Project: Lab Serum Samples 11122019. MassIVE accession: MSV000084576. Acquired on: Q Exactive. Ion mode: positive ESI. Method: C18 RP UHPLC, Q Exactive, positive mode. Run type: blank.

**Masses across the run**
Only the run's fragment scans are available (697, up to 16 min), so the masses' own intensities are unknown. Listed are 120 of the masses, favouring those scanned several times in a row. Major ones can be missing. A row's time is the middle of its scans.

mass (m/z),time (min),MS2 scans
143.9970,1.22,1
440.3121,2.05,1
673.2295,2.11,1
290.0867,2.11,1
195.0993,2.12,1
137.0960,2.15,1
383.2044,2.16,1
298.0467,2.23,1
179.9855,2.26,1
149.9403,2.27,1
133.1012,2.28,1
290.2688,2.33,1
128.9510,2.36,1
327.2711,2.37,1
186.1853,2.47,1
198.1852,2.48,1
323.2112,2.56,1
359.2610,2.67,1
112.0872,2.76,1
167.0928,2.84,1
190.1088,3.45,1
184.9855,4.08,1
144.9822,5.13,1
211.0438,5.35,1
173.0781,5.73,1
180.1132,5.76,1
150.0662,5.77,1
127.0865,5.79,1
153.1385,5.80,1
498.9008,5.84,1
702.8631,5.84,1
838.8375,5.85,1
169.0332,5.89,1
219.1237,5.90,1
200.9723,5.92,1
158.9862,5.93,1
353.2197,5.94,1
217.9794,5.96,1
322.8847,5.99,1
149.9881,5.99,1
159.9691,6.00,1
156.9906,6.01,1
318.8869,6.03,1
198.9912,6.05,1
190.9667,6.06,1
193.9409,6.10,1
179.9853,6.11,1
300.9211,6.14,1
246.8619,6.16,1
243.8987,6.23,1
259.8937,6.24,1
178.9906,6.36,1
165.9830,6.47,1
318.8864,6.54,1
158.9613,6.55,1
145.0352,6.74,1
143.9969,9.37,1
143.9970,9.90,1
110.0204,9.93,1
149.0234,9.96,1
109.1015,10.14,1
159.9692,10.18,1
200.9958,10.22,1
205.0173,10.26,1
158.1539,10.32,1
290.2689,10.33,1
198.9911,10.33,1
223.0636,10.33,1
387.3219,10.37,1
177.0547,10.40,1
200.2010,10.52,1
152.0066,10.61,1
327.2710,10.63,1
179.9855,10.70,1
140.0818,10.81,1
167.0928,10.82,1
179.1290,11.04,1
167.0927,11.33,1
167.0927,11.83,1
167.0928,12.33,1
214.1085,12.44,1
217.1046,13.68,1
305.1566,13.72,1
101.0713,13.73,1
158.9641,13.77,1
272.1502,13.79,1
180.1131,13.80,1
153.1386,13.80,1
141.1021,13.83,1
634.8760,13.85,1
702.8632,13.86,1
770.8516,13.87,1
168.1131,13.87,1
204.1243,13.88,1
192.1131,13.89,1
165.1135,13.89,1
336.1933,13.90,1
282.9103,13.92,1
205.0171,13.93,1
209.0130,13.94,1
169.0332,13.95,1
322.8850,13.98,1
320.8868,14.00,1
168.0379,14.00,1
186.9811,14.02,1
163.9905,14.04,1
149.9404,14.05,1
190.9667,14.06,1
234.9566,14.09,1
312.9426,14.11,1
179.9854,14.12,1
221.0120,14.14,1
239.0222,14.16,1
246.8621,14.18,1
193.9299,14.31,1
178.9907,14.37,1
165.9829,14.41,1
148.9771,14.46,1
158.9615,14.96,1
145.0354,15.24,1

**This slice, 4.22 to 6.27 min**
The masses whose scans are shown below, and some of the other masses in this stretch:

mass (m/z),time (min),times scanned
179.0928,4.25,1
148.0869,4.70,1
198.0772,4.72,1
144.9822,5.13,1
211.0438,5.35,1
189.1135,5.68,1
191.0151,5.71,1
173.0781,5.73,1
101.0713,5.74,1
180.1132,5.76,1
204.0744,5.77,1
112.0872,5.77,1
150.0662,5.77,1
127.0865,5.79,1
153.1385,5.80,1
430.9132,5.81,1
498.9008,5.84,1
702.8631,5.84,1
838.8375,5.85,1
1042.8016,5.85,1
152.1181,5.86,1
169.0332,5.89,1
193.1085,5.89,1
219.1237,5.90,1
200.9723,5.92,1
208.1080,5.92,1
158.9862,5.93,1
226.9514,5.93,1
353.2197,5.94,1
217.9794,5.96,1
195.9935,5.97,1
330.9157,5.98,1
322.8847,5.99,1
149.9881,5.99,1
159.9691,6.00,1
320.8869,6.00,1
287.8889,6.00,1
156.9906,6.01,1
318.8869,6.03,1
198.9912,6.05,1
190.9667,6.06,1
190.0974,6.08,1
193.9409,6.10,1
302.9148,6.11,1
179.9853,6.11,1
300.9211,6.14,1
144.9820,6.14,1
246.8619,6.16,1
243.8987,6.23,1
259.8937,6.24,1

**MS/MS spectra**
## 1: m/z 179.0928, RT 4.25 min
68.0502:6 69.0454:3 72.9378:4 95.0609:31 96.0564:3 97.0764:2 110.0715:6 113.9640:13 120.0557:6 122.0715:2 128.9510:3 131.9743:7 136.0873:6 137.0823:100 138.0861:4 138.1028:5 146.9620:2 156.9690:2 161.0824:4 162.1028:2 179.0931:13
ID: Best ion formula, uncertain: C8H11N4O+.
Peak assignments:
  68.0502 = C4H6N+
  95.0609 = C5H7N2+ (loss of C3H4N2O)
  110.0715 = C5H8N3+ (loss of C3H3NO)
  120.0557 = C6H6N3+ (loss of C2H5NO)
  136.0873 = C7H10N3+ (loss of HNCO)
  137.0823 = C6H9N4+ (loss of C2H2O)
  161.0824 = C8H9N4+ (loss of H2O)
  179.0931 = C8H11N4O+ precursor

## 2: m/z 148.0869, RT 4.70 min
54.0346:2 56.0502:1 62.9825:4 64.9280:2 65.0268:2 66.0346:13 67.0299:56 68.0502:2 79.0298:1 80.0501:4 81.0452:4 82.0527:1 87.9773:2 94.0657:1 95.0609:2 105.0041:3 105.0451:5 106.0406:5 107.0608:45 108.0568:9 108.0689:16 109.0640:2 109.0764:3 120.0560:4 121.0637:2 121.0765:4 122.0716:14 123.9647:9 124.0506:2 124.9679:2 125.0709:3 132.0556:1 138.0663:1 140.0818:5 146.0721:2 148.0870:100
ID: The ion is C8H10N3+.
Peak assignments:
  66.0346 = C4H4N+ (loss of C4H6N2)
  67.0299 = C3H3N2+ (loss of C5H7N)
  80.0501 = C5H6N+ (loss of C3H4N2)
  81.0452 = C4H5N2+ (loss of C4H5N)
  105.0451 = C6H5N2+ (loss of C2H5N)
  106.0406 = C5H4N3+ (loss of C3H6)
  107.0608 = C6H7N2+ (loss of C2H3N)
  108.0568 = C5H6N3+ (loss of C3H4)
  108.0689 = C6H8N2+•
  109.0764 = C6H9N2+ (loss of C2HN)
  120.0560 = C6H6N3+ (loss of C2H4)
  121.0765 = C7H9N2+ (loss of HCN)
  122.0716 = C6H8N3+ (loss of C2H2)
  148.0870 = C8H10N3+ precursor

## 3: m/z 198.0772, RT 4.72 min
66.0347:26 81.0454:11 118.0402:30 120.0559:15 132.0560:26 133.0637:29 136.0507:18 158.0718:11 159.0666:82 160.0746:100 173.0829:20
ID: Losses from the precursor: C5H8O4 to 66.0347. Low-mass fragments fit 132.0560 C7H6N3+, 120.0559 C6H6N3+, 118.0402 C6H4N3+, 81.0454 C4H5N2+, 66.0347 C4H4N+. No formula scored well. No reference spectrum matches.

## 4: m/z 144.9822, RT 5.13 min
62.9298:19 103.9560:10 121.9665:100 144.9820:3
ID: Likely inorganic or metal-containing ion.

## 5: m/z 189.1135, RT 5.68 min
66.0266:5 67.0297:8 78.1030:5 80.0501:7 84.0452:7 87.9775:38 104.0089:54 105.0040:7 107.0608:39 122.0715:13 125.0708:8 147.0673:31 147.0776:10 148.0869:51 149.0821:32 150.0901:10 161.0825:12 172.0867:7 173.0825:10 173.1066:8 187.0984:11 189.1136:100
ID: The ion is C10H13N4+.
Peak assignments:
  67.0297 = C3H3N2+
  80.0501 = C5H6N+
  107.0608 = C6H7N2+ (loss of C4H6N2)
  122.0715 = C6H8N3+ (loss of C4H5N)
  147.0673 = C7H7N4+ (loss of C3H6)
  148.0869 = C8H10N3+ (loss of C2H3N)
  149.0821 = C7H9N4+ (loss of C3H4)
  161.0825 = C8H9N4+ (loss of C2H4)
  173.0825 = C9H9N4+ (loss of CH4)
  189.1136 = C10H13N4+ precursor

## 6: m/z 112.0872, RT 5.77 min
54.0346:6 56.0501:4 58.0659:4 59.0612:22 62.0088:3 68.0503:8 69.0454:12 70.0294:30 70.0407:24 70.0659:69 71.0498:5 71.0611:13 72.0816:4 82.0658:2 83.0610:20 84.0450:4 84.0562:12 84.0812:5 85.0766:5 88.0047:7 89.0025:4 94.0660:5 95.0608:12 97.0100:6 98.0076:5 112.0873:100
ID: Ion C5H10N3+, likely [M+H]+ of C5H9N3; structure open.
Peak assignments:
  54.0346 = C3H4N+ (loss of C2H6N2)
  56.0501 = C3H6N+ (loss of C2H4N2)
  58.0659 = C3H8N+ (loss of C2H2N2)
  59.0612 = C2H7N2+ (loss of C3H3N)
  68.0503 = C4H6N+ (loss of CH4N2)
  69.0454 = C3H5N2+ (loss of C2H5N)
  70.0659 = C4H8N+ (loss of CH2N2)
  71.0611 = C3H7N2+ (loss of C2H3N)
  72.0816 = C4H10N+ (loss of CN2)
  83.0610 = C4H7N2+ (loss of CH3N)
  84.0562 = C3H6N3+ (loss of C2H4)
  85.0766 = C4H9N2+ (loss of HCN)
  95.0608 = C5H7N2+ (loss of NH3)
  112.0873 = C5H10N3+ precursor

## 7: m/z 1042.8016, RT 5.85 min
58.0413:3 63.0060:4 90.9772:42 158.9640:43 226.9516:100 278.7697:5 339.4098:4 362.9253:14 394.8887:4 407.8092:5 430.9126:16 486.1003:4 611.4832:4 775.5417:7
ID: Likely salt cluster ion.

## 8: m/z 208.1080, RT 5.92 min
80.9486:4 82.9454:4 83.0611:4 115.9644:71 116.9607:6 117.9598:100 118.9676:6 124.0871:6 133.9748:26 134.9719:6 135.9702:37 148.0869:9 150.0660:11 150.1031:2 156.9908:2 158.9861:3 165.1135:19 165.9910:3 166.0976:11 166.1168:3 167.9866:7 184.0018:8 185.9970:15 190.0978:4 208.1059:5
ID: Best ion formula, uncertain: C10H14N3O2+. Another ion of the same compound would help confirm this. Some main peaks are unassigned, so the spectrum may be mixed.

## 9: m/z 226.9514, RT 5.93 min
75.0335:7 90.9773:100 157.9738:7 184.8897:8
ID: Likely salt cluster ion.

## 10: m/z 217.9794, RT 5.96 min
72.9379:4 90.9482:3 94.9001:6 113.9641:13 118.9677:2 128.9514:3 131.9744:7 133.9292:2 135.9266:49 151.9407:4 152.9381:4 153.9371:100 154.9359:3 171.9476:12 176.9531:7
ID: Likely inorganic or metal-containing ion.

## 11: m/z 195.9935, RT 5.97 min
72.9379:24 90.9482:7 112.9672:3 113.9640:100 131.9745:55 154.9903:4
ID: Likely inorganic or metal-containing ion.

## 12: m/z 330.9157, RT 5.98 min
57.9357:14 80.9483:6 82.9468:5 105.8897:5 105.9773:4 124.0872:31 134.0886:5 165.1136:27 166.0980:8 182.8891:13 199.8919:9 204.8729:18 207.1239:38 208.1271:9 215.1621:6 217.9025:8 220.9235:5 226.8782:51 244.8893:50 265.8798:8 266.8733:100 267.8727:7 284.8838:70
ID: Likely inorganic or metal-containing ion.

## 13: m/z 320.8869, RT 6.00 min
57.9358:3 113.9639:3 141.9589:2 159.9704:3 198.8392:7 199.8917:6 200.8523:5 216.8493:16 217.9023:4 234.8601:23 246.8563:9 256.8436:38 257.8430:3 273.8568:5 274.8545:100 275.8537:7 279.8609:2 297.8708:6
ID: Likely inorganic or metal-containing ion.

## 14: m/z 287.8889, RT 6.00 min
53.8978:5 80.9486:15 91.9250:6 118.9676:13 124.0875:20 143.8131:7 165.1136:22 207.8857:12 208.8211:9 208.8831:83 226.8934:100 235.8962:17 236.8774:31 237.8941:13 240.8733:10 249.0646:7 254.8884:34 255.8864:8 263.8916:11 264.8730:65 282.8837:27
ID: Likely inorganic or metal-containing ion.

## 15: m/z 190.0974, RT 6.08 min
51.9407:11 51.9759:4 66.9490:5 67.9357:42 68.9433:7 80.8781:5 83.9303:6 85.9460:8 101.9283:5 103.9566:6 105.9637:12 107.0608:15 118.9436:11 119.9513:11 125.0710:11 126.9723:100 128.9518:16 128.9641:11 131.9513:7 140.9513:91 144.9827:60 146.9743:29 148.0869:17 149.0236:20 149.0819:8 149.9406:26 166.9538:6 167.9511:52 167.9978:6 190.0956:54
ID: Losses from the precursor: C2H2O to 148.0869. Low-mass fragments fit 107.0608 C6H7N2+. No formula scored well. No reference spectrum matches.

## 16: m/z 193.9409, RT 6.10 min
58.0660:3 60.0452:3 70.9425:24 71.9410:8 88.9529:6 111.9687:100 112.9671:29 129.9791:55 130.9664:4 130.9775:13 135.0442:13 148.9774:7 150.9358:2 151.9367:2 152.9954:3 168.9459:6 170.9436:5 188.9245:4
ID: Likely inorganic or metal-containing ion.

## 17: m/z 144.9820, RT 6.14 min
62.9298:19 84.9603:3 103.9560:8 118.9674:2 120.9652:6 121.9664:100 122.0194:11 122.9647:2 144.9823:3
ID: Likely inorganic or metal-containing ion.

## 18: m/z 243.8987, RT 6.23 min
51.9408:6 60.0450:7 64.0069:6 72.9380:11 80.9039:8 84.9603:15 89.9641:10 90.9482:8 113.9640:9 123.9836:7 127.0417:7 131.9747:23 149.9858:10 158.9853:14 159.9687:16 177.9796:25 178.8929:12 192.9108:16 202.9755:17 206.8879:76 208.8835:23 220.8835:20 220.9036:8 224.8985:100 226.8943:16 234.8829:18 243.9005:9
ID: Likely inorganic or metal-containing ion.

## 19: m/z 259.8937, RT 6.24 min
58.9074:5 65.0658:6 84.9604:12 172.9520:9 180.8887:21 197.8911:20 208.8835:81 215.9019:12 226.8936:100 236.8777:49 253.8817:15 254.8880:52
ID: Likely inorganic or metal-containing ion.

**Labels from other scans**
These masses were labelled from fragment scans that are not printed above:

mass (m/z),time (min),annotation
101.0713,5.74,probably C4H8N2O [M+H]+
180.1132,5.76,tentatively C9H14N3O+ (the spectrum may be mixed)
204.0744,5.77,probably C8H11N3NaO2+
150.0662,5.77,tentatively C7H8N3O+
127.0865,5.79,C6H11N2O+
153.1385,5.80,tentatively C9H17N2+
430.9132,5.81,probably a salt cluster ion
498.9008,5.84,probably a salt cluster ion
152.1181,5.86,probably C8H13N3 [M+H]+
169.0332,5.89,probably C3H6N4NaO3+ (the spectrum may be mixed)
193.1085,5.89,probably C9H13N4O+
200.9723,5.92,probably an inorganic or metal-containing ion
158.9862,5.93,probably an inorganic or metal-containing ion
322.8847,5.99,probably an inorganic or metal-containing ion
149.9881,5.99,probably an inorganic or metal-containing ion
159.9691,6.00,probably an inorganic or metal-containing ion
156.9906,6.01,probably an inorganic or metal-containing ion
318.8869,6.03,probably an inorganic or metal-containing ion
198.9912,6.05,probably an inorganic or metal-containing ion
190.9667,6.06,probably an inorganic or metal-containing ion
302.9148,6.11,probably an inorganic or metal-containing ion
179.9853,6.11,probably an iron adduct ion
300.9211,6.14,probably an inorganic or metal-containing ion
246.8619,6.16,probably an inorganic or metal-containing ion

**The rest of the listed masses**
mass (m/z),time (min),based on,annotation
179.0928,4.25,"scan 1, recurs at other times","tentatively C8H11N4O+ (perhaps background, or a peak's tail)"
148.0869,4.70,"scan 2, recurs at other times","C8H10N3+ (perhaps background, or a peak's tail)"
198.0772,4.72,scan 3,unassigned
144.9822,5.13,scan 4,probably an inorganic or metal-containing ion
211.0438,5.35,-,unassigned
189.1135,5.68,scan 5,C10H13N4+
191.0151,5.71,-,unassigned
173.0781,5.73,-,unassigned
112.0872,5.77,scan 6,probably C5H9N3 [M+H]+
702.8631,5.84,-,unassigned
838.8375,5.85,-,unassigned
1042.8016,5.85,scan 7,probably a salt cluster ion
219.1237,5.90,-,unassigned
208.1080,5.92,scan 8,tentatively C10H14N3O2+ (the spectrum may be mixed)
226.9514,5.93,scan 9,probably a salt cluster ion
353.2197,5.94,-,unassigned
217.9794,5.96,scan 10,probably an inorganic or metal-containing ion
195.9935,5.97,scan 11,probably an inorganic or metal-containing ion
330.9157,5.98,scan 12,probably an inorganic or metal-containing ion
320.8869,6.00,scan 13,probably an inorganic or metal-containing ion
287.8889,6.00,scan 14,probably an inorganic or metal-containing ion
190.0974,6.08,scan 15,unassigned
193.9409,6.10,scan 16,probably an inorganic or metal-containing ion
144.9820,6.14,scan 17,probably an inorganic or metal-containing ion
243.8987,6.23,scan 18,probably an inorganic or metal-containing ion
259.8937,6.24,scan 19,probably an inorganic or metal-containing ion